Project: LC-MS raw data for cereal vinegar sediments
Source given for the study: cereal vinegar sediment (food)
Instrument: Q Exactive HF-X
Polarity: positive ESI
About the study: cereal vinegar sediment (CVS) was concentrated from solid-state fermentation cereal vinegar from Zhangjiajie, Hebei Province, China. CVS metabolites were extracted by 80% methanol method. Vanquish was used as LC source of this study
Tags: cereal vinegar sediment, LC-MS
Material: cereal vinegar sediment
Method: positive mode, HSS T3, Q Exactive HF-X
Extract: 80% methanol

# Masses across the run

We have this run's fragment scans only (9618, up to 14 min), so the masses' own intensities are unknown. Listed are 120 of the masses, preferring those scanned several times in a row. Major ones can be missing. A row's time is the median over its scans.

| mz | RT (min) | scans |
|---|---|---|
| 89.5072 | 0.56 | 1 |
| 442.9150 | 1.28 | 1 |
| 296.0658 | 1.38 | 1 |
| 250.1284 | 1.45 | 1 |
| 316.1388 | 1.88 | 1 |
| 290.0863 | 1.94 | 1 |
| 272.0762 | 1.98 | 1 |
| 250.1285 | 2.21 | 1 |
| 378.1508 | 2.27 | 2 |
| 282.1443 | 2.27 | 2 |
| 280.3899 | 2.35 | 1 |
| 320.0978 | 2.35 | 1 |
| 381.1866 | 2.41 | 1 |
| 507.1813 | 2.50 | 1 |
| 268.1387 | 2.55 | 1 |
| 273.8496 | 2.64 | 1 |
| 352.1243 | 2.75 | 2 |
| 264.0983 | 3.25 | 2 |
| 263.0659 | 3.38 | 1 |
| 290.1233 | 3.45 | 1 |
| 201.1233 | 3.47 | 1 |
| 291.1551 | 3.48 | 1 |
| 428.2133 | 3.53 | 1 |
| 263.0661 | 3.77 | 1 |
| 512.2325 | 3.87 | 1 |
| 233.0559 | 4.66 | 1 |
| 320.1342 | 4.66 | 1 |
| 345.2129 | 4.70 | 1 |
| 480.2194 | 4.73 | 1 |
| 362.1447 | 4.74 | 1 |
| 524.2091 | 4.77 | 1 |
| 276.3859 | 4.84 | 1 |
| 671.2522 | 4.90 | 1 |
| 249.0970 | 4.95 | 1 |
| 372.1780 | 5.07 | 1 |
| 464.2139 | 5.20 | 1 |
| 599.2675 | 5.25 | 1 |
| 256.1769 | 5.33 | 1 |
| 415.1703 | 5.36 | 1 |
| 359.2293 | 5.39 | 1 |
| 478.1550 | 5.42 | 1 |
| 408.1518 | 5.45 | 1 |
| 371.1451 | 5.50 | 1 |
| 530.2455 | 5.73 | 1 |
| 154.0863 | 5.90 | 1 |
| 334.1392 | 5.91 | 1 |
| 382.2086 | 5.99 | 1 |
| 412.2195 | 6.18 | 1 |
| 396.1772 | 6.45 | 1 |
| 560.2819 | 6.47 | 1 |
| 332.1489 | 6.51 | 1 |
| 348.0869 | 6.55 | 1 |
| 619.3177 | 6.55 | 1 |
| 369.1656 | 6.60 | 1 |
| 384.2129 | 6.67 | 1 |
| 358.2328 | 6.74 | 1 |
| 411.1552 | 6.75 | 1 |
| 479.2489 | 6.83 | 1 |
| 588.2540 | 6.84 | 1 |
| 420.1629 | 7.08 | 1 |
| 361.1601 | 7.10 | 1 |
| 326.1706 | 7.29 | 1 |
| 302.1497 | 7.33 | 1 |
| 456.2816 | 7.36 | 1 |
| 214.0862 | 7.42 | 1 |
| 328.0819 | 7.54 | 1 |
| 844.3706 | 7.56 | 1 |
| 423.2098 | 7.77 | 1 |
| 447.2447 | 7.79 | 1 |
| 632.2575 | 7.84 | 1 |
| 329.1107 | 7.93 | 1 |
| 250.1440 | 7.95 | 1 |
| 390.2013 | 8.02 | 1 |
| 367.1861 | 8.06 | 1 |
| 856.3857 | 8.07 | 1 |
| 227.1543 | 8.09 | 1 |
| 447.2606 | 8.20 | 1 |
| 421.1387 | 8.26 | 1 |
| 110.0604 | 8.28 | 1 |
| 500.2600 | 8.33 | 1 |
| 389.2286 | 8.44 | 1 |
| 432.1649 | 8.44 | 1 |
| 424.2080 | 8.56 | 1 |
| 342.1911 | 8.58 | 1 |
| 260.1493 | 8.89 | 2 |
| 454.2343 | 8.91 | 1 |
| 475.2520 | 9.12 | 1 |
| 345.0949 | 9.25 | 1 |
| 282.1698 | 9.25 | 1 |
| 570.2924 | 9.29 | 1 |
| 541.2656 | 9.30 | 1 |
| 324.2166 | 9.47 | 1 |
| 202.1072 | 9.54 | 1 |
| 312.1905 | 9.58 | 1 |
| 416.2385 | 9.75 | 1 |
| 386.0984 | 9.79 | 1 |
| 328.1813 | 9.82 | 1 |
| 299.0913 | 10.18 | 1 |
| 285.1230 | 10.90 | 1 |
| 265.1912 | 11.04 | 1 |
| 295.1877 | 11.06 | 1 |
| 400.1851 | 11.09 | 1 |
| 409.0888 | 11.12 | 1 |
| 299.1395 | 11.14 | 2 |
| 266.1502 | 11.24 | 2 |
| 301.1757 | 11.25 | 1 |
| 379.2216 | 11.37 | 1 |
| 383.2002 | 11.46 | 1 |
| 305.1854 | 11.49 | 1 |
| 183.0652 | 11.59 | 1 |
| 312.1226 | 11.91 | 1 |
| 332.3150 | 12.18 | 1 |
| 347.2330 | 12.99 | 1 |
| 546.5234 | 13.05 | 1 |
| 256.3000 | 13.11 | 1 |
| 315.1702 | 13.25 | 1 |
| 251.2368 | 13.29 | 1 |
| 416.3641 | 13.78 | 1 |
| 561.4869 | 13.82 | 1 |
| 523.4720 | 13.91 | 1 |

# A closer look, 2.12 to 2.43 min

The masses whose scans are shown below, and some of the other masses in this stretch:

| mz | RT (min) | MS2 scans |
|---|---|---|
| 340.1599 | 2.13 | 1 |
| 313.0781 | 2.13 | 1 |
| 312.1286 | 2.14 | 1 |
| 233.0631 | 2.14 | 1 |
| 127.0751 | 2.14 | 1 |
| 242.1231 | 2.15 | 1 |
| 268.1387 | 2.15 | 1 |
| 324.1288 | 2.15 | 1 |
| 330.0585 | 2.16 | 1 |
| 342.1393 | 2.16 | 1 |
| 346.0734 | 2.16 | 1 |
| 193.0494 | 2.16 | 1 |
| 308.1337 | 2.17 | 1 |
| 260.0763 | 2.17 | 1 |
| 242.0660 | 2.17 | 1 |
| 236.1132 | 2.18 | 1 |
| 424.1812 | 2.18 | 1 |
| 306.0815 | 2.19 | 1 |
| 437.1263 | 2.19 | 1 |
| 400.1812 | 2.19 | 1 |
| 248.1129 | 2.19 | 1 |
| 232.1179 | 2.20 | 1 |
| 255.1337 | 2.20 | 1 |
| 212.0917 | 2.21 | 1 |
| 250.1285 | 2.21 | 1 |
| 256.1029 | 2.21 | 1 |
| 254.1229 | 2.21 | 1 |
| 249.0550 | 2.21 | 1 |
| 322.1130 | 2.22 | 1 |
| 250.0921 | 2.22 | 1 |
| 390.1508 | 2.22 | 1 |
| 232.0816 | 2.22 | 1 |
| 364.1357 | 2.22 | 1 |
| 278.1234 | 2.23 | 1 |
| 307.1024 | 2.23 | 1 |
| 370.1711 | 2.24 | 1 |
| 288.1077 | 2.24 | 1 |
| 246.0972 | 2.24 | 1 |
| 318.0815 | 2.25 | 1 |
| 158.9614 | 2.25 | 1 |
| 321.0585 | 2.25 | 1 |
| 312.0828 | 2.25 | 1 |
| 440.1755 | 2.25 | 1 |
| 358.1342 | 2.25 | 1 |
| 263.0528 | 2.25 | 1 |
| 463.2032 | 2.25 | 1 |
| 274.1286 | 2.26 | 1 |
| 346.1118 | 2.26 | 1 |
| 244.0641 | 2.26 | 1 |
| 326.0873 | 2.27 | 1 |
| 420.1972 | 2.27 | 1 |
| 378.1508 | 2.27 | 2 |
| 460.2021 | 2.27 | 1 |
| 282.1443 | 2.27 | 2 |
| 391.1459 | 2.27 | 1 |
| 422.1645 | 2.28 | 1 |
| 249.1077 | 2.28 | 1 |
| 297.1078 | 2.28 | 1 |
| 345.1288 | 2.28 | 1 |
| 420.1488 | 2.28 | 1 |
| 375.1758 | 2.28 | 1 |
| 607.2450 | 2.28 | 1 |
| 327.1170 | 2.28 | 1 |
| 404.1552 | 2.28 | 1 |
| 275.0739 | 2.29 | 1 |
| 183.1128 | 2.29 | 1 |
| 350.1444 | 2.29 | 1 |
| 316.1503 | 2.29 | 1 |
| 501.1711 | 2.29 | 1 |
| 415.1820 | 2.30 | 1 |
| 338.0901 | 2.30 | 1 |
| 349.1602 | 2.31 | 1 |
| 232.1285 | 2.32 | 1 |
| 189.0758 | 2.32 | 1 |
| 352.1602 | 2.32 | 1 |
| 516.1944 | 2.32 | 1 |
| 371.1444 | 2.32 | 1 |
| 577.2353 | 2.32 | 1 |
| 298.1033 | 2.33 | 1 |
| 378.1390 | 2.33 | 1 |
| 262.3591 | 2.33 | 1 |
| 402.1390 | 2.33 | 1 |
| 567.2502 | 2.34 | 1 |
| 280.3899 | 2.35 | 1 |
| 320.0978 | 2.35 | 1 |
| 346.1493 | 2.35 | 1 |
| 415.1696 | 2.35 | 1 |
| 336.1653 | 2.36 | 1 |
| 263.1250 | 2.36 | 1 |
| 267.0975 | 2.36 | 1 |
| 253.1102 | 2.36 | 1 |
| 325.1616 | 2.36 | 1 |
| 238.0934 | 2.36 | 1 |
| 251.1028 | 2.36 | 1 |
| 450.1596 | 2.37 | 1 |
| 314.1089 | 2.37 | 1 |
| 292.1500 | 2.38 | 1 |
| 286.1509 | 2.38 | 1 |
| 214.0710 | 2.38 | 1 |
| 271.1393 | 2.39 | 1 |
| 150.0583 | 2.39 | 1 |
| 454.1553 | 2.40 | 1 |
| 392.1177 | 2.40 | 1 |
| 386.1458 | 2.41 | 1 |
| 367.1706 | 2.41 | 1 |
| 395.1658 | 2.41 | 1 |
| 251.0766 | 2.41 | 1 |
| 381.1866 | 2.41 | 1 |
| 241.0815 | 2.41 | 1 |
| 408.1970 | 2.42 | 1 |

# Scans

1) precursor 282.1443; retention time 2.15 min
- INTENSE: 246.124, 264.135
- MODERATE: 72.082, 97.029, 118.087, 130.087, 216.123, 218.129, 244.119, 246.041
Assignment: Ion formula probably C13H20N3O4+. Another ion of the same compound would help confirm this. Confidence 0.86.
Peaks: 72.082: C4H10N+; 97.029: C5H5O2+; 118.087: C5H12NO2+; 130.087: C6H12NO2+; 216.123: C10H18NO4+; 218.129: C12H16N3O+; 264.135: C13H18N3O3+

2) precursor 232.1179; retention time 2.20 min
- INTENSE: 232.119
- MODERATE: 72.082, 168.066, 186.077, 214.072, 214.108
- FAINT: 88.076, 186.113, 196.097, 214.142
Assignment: Composition C10H18NO5+; not identified further. Confidence 0.99.
Peaks: 72.082: C4H10N+; 88.076: C4H10NO+; 168.066: C8H10NO3+; 186.077: C8H12NO4+; 186.113: C9H16NO3+; 196.097: C10H14NO3+; 214.108: C10H16NO4+; 232.119: C10H18NO5+ precursor

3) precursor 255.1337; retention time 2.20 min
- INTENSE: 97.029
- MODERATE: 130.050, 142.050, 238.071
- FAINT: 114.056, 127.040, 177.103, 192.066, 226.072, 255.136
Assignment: Composition C12H19N2O4+; not identified further. Confidence 0.97.
Peaks: 97.029: C5H5O2+; 114.056: C5H8NO2+; 127.040: C6H7O3+; 130.050: C5H8NO3+; 142.050: C6H8NO3+; 177.103: C10H13N2O+; 192.066: C10H10NO3+; 255.136: C12H19N2O4+ precursor

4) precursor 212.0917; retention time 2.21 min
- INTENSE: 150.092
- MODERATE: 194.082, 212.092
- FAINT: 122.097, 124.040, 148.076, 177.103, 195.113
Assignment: Composition C10H14NO4+; not identified further. Confidence 1.00.
Peaks: 122.097: C8H12N+; 124.040: C6H6NO2+; 148.076: C9H10NO+; 150.092: C9H12NO+; 194.082: C10H12NO3+; 212.092: C10H14NO4+ precursor

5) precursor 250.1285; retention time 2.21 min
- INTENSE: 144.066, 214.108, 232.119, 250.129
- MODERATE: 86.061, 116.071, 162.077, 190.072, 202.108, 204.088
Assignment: Composition C10H20NO6+; not identified further. Confidence 1.00.
Peaks: 86.061: C4H8NO+; 116.071: C5H10NO2+; 144.066: C6H10NO3+; 162.077: C6H12NO4+; 190.072: C7H12NO5+; 202.108: C9H16NO4+; 204.088: C8H14NO5+; 214.108: C10H16NO4+; 232.119: C10H18NO5+; 250.129: C10H20NO6+ precursor

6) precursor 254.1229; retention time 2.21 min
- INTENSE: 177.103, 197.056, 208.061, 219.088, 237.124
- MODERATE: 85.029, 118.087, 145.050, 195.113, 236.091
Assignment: Ion formula probably C9H20NO7+. Another ion of the same compound would help confirm this.

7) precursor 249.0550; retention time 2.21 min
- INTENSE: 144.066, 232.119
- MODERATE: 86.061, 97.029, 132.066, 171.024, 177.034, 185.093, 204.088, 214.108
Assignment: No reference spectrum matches. No formula scored well. Low-mass fragments fit 144.066 C6H10NO3+, 132.066 C5H10NO3+, 97.029 C5H5O2+, 86.061 C4H8NO+.

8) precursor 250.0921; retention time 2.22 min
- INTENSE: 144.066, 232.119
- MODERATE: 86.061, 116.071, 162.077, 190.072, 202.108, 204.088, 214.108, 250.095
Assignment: Composition C9H16NO7+; not identified further. Confidence 0.91.
Peaks: 86.061: C4H8NO+; 116.071: C5H10NO2+; 144.066: C6H10NO3+; 162.077: C6H12NO4+; 190.072: C7H12NO5+; 204.088: C8H14NO5+; 250.095: C9H16NO7+ precursor

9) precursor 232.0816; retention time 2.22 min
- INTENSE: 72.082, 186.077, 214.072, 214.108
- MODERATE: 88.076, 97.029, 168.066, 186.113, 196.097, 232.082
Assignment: Composition C9H14NO6+; not identified further. Confidence 1.00. Likely class: Carboxylic acids and derivatives.
Peaks: 72.082: C4H10N+; 88.076: C4H10NO+; 97.029: C5H5O2+; 168.066: C8H10NO3+; 186.077: C8H12NO4+; 214.072: C9H12NO5+; 232.082: C9H14NO6+ precursor

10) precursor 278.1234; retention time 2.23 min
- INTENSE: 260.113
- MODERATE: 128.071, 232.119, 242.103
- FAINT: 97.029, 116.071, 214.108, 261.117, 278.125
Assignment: Composition C11H20NO7+; not identified further. Confidence 1.00. Likely class: Carboxylic acids and derivatives.
Peaks: 97.029: C5H5O2+; 116.071: C5H10NO2+; 128.071: C6H10NO2+; 214.108: C10H16NO4+; 232.119: C10H18NO5+; 242.103: C11H16NO5+; 260.113: C11H18NO6+; 278.125: C11H20NO7+ precursor

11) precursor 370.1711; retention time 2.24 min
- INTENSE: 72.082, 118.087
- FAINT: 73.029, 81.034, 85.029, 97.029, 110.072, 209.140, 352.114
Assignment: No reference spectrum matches. Candidate ion formulas, none certain: C14H28NO10+, score 0.67. If C14H28NO10+: assigned product ions: 209.140 C9H21O5+, 97.029 C5H5O2+, 85.029 C4H5O2+, 81.034 C5H5O+, 73.029 C3H5O2+.

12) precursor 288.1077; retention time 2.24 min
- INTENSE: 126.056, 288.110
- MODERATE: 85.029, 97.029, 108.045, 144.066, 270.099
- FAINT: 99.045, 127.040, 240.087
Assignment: Composition C12H18NO7+; not identified further. Another ion of the same compound would help confirm this. Confidence 0.97.
Peaks: 85.029: C4H5O2+; 97.029: C5H5O2+; 99.045: C5H7O2+; 108.045: C6H6NO+; 126.056: C6H8NO2+; 127.040: C6H7O3+; 144.066: C6H10NO3+; 240.087: C11H14NO5+; 270.099: C12H16NO6+; 288.110: C12H18NO7+ precursor

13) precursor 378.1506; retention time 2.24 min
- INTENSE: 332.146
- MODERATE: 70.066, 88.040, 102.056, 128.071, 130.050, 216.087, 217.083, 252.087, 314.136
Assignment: C14H24N3O9+; most likely C14H23N3O9 as [M+H]+. No structure assigned. Confidence 0.82.
Peaks: 70.066: C4H8N+; 88.040: C3H6NO2+; 102.056: C4H8NO2+; 128.071: C6H10NO2+; 130.050: C5H8NO3+; 216.087: C9H14NO5+; 217.083: C8H13N2O5+; 252.087: C12H14NO5+; 314.136: C13H20N3O6+; 332.146: C13H22N3O7+

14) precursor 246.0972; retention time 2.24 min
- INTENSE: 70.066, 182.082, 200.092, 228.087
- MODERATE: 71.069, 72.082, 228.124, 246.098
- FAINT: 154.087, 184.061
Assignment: C10H16NO6+; most likely C10H15NO6 as [M+H]+. No structure assigned. Confidence 0.95. Likely class: Carboxylic acids and derivatives.
Peaks: 70.066: C4H8N+; 72.082: C4H10N+; 154.087: C8H12NO2+; 182.082: C9H12NO3+; 184.061: C8H10NO4+; 200.092: C9H14NO4+; 228.087: C10H14NO5+; 246.098: C10H16NO6+ precursor

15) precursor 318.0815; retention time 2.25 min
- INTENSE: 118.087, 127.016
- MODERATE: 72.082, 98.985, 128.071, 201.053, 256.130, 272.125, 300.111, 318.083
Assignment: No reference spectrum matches. No formula scored well. Low-mass fragments fit 128.071 C6H10NO2+, 118.087 C5H12NO2+, 72.082 C4H10N+.

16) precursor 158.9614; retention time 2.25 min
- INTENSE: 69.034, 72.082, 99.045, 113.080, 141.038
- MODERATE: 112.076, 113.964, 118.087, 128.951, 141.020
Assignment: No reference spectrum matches. No formula scored well. Mass differences fit CH2O to 128.951.

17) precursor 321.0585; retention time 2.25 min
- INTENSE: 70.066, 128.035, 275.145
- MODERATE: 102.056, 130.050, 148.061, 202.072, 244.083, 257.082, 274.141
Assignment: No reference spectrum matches. No formula scored well. Low-mass fragments fit 130.050 C5H8NO3+, 128.035 C5H6NO3+, 102.056 C4H8NO2+, 70.066 C4H8N+.

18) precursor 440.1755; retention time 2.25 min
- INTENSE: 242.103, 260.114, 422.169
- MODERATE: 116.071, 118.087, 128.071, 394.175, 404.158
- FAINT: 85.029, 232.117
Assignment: C17H30NO12+; most likely C17H29NO12 as [M+H]+. No structure assigned. Confidence 0.98.
Peaks: 85.029: C4H5O2+; 116.071: C5H10NO2+; 118.087: C5H12NO2+; 128.071: C6H10NO2+; 242.103: C11H16NO5+; 260.114: C11H18NO6+; 404.158: C17H26NO10+; 422.169: C17H28NO11+

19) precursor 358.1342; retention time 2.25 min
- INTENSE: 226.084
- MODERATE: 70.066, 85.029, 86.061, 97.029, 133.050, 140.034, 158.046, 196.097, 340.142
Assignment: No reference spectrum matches. No formula scored well. Low-mass fragments fit 158.046 C6H8NO4+, 140.034 C6H6NO3+, 97.029 C5H5O2+, 86.061 C4H8NO+, 85.029 C4H5O2+.

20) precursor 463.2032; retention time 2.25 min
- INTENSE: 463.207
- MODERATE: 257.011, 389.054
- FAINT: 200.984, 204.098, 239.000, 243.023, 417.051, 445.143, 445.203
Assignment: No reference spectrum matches. No formula scored well.

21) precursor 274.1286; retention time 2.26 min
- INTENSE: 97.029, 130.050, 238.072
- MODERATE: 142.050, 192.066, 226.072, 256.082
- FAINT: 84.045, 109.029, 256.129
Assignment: Ion formula probably C12H20NO6+. Confidence 0.90.
Peaks: 84.045: C4H6NO+; 97.029: C5H5O2+; 109.029: C6H5O2+; 130.050: C5H8NO3+; 142.050: C6H8NO3+; 192.066: C10H10NO3+; 226.072: C10H12NO5+

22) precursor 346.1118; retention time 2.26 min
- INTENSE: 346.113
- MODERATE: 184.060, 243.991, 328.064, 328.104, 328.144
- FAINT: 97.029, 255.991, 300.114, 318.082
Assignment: Ion formula probably C12H21NNaO9+. Another ion of the same compound would help confirm this.

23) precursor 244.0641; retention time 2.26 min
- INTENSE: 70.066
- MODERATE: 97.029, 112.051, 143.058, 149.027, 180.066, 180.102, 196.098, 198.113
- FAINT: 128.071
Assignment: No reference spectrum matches. No formula scored well. Low-mass fragments fit 128.071 C6H10NO2+, 97.029 C5H5O2+, 70.066 C4H8N+.

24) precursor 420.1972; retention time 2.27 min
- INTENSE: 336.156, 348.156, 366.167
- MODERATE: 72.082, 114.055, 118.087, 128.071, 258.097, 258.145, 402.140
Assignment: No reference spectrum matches. Candidate ion formulas, none certain: C17H30N3O9+, score 0.31. Mass differences fit 3 H2O to 366.167, C6H10O5 to 258.145. Low-mass fragments fit 128.071 C6H10NO2+, 118.087 C5H12NO2+, 114.055 C5H8NO2+, 72.082 C4H10N+.

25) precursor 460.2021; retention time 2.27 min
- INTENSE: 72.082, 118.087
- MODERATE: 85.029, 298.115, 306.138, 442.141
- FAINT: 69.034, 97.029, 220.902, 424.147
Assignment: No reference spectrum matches. No formula scored well. Low-mass fragments fit 118.087 C5H12NO2+, 97.029 C5H5O2+, 85.029 C4H5O2+, 72.082 C4H10N+, 69.034 C4H5O+.

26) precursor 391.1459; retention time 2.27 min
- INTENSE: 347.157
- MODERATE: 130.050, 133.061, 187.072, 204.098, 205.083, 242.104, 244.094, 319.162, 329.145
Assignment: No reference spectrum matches. Candidate ion formulas, none certain: C14H23N4O9+, score 0.47. Mass differences fit CO2 to 347.157. Low-mass fragments fit 130.050 C5H8NO3+.

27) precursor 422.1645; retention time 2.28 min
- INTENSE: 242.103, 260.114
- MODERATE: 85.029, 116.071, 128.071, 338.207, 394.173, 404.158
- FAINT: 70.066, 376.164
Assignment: Elutes with scan 18, and the two masses fit one molecule, C17H29NO12, as [M+H]+ there and [M+H-H2O]+ here. The ion is then C17H28NO11+.
Peaks: 70.066: C4H8N+; 85.029: C4H5O2+; 116.071: C5H10NO2+; 128.071: C6H10NO2+; 242.103: C11H16NO5+; 260.114: C11H18NO6+; 394.173: C16H28NO10+; 404.158: C17H26NO10+

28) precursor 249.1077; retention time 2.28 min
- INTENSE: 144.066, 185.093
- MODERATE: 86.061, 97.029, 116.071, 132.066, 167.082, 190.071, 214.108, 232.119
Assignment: C9H17N2O6+; most likely C9H16N2O6 as [M+H]+. No structure assigned. Confidence 0.95. Likely class: Carboxylic acids and derivatives.
Peaks: 86.061: C4H8NO+; 97.029: C5H5O2+; 116.071: C5H10NO2+; 132.066: C5H10NO3+; 144.066: C6H10NO3+; 167.082: C8H11N2O2+; 185.093: C8H13N2O3+; 190.071: C7H12NO5+

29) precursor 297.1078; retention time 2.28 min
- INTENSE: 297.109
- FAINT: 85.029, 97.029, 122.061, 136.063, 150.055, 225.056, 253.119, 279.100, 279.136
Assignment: Ion formula probably C13H17N2O6+. Confidence 0.72.
Peaks: 85.029: C4H5O2+; 97.029: C5H5O2+; 122.061: C7H8NO+; 136.063: C7H8N2O+•; 150.055: C8H8NO2+; 253.119: C12H17N2O4+; 297.109: C13H17N2O6+ precursor

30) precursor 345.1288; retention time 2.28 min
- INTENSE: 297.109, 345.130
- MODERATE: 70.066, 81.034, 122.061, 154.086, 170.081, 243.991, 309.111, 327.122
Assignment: Composition C14H21N2O8+; not identified further. Confidence 0.99.
Peaks: 70.066: C4H8N+; 81.034: C5H5O+; 122.061: C7H8NO+; 154.086: C8H12NO2+; 170.081: C8H12NO3+; 297.109: C13H17N2O6+; 345.130: C14H21N2O8+ precursor

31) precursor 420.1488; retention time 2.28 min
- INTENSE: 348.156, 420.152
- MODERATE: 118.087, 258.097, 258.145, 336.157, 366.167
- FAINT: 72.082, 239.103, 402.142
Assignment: Ion formula probably C17H26NO11+. This scan alone may not settle the call.

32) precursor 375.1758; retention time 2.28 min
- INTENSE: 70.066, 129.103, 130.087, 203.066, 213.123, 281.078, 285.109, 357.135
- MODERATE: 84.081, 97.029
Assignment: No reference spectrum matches. No formula scored well. Mass differences fit C6H10O5 to 213.123. Low-mass fragments fit 130.087 C6H12NO2+, 129.103 C6H13N2O+, 97.029 C5H5O2+, 84.081 C5H10N+, 70.066 C4H8N+.

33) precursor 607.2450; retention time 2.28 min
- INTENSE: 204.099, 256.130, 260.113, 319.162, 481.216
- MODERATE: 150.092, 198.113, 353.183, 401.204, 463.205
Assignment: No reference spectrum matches. Candidate ion formulas, none certain: C24H39N4O14+, score 0.35. Low-mass fragments fit 150.092 C9H12NO+.

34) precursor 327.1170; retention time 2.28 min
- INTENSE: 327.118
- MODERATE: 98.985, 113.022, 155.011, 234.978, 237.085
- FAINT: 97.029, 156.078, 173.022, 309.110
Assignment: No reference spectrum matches. No formula scored well. Low-mass fragments fit 156.078 C6H10N3O2+, 97.029 C5H5O2+.

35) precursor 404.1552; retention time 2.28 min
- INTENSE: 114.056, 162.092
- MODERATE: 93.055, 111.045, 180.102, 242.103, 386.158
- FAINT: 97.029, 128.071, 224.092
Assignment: Ion formula probably C17H26NO10+. Confidence 0.52.
Peaks: 93.055: C3H9O3+; 97.029: C5H5O2+; 111.045: C6H7O2+; 114.056: C5H8NO2+; 128.071: C6H10NO2+; 162.092: C10H12NO+; 180.102: C10H14NO2+; 242.103: C11H16NO5+

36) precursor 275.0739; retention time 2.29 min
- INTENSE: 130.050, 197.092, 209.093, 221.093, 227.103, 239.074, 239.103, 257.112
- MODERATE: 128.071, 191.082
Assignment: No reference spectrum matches. No formula scored well. Low-mass fragments fit 130.050 C5H8NO3+, 128.071 C6H10NO2+.

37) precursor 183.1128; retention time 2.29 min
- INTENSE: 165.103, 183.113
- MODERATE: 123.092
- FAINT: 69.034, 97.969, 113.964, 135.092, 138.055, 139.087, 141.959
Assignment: Composition C9H15N2O2+; not identified further. Confidence 0.99.
Peaks: 69.034: C4H5O+; 123.092: C7H11N2+; 135.092: C8H11N2+; 138.055: C7H8NO2+; 139.087: C7H11N2O+; 165.103: C9H13N2O+; 183.113: C9H15N2O2+ precursor

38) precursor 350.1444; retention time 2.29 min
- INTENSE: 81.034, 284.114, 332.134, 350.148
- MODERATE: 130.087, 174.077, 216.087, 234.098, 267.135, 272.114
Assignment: C14H24NO9+; most likely C14H23NO9 as [M+H]+. No structure assigned. Confidence 0.85.
Peaks: 81.034: C5H5O+; 130.087: C6H12NO2+; 174.077: C7H12NO4+; 216.087: C9H14NO5+; 234.098: C9H16NO6+; 272.114: C12H18NO6+; 284.114: C13H18NO6+; 332.134: C14H22NO8+; 350.148: C14H24NO9+ precursor

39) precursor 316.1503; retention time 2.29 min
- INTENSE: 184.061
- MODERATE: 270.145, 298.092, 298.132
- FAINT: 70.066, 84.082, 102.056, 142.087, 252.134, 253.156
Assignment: Composition C13H22N3O6+; not identified further. Confidence 0.99.
Peaks: 70.066: C4H8N+; 84.082: C5H10N+; 102.056: C4H8NO2+; 142.087: C7H12NO2+; 184.061: C8H10NO4+; 252.134: C12H18N3O3+; 270.145: C12H20N3O4+

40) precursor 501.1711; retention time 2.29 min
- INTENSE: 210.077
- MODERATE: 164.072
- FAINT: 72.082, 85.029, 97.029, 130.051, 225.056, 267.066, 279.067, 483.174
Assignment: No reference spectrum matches. Candidate ion formulas, none certain: C21H29N2O12+, score 0.62. If C21H29N2O12+: fragments: 267.066 C16H11O4+, 225.056 C14H9O3+, 210.077 C10H12NO4+, 164.072 C9H10NO2+, 130.051 C5H8NO3+, 97.029 C5H5O2+, 85.029 C4H5O2+, 72.082 C4H10N+.

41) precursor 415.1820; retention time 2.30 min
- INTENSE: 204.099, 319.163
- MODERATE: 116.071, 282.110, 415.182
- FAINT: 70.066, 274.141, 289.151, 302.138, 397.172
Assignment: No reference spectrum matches. Candidate ion formulas, none certain: C17H27N4O8+, score 0.47. Low-mass fragments fit 116.071 C5H10NO2+, 70.066 C4H8N+.

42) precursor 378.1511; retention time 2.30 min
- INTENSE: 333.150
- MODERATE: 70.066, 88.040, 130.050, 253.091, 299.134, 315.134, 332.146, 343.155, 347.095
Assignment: Ion formula probably C14H24N3O9+. This scan alone may not settle the call.

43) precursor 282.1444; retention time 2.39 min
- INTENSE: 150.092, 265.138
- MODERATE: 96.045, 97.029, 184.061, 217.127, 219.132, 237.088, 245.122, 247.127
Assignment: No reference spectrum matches. No formula scored well. Mass differences fit C2H7N to 237.088. Low-mass fragments fit 150.092 C9H12NO+, 97.029 C5H5O2+, 96.045 C5H6NO+.

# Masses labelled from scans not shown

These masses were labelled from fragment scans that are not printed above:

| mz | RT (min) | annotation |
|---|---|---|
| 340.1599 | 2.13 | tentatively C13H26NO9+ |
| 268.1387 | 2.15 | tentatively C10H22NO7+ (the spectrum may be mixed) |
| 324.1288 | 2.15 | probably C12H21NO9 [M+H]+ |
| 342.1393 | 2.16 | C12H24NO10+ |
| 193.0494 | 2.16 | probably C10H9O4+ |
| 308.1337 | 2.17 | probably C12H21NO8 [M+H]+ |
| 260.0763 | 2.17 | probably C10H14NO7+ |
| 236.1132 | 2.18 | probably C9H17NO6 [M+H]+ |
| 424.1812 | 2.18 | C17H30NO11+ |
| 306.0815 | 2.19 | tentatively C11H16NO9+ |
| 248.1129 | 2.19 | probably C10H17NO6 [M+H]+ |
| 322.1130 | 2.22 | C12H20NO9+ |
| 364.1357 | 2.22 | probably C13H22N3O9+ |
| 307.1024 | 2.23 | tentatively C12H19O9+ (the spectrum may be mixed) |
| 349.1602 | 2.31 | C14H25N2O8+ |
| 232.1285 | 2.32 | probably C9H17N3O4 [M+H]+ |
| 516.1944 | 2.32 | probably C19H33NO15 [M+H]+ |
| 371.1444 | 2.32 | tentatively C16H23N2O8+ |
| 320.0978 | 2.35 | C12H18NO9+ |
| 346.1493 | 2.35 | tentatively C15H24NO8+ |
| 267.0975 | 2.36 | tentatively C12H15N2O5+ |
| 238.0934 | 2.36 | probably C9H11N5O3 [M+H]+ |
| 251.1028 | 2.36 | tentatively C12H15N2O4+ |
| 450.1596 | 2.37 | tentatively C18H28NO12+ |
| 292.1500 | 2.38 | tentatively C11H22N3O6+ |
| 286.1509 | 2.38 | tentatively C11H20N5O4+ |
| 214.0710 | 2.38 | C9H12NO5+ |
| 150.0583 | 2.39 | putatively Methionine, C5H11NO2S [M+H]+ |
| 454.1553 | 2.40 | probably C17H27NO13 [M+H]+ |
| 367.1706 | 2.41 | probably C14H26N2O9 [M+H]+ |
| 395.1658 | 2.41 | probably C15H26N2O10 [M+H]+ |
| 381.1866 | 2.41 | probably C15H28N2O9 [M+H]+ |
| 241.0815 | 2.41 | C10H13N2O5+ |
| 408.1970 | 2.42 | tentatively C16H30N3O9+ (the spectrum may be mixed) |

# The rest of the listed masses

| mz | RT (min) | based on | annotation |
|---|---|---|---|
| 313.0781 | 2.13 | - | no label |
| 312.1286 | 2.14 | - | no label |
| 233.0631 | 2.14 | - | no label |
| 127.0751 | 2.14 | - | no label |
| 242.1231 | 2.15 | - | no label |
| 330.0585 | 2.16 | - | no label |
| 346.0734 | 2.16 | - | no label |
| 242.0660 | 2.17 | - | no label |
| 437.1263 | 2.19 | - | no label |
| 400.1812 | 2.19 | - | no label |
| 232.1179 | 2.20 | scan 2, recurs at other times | C10H18NO5+ (perhaps background, or a peak's tail) |
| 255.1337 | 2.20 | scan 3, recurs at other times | C12H19N2O4+ (perhaps background, or a peak's tail) |
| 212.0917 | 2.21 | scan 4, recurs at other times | C10H14NO4+ (perhaps background, or a peak's tail) |
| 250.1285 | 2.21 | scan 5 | C10H20NO6+ |
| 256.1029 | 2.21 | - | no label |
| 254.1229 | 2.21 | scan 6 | tentatively C9H20NO7+ |
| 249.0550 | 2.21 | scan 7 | no label |
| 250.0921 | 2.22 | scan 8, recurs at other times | C9H16NO7+ (perhaps background, or a peak's tail) |
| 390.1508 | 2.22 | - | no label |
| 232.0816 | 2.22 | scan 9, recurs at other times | C9H14NO6+ (perhaps background, or a peak's tail) |
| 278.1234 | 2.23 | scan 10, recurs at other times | C11H20NO7+ (perhaps background, or a peak's tail) |
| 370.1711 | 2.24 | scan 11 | no label |
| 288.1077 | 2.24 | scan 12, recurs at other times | probably C12H18NO7+ (perhaps background, or a peak's tail) |
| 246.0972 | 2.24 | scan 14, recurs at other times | probably C10H15NO6 [M+H]+ (perhaps background, or a peak's tail) |
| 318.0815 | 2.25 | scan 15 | no label |
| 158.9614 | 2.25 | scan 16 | no label |
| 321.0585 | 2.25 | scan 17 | no label |
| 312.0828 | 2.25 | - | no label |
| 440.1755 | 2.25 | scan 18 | probably C17H29NO12 [M+H]+ |
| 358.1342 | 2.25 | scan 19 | no label |
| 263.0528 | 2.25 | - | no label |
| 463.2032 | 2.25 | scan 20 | no label |
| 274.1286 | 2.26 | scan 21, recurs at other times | tentatively C12H20NO6+ (perhaps background, or a peak's tail) |
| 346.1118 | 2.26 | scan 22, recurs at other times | tentatively C12H21NNaO9+ (perhaps background, or a peak's tail) |
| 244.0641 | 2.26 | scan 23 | no label |
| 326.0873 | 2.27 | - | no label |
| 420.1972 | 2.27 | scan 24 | no label |
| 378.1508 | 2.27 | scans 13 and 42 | probably C14H23N3O9 [M+H]+ |
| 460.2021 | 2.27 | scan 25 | no label |
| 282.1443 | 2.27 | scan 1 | tentatively C13H20N3O4+ |
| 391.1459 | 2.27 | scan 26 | no label |
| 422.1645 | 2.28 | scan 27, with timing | probably [M+H-H2O]+ of the molecule that gives 440.1755 (C17H29NO12) |
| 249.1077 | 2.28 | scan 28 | probably C9H16N2O6 [M+H]+ |
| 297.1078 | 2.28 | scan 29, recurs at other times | tentatively C13H17N2O6+ (perhaps background, or a peak's tail) |
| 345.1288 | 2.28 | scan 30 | C14H21N2O8+ |
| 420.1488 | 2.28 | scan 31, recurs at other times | tentatively C17H26NO11+ (perhaps background, or a peak's tail) |
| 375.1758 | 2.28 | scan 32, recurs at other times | no label (perhaps background, or a peak's tail) |
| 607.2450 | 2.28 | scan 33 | no label |
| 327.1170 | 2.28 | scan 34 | no label |
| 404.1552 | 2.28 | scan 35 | tentatively C17H26NO10+ |
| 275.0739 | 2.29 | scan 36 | no label |
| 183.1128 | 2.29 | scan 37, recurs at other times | C9H15N2O2+ (perhaps background, or a peak's tail) |
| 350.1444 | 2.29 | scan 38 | probably C14H23NO9 [M+H]+ |
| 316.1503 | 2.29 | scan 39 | C13H22N3O6+ |
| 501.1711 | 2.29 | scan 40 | no label |
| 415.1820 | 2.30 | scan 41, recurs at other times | no label (perhaps background, or a peak's tail) |
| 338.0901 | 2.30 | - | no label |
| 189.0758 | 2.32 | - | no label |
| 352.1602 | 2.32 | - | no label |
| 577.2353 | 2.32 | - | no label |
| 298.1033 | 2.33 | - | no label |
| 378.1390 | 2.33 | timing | probably [M+H-NH3]+ of the molecule that gives 395.1658 (C15H26N2O10) |
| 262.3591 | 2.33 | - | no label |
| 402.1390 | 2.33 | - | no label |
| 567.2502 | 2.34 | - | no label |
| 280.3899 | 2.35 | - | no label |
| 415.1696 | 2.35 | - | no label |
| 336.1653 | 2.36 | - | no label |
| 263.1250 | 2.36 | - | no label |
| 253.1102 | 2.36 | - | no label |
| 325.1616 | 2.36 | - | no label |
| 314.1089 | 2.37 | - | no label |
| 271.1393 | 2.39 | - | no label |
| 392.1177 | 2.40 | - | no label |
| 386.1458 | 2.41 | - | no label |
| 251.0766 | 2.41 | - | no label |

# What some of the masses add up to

- At 2.25 min, 2 masses probably come from one molecule, C17H29NO12: 440.1755 [M+H]+ and 422.1645 [M+H-H2O]+.
- At 2.41 min, 2 masses probably come from one molecule, C15H26N2O10: 395.1658 [M+H]+ and 378.1390 [M+H-NH3]+.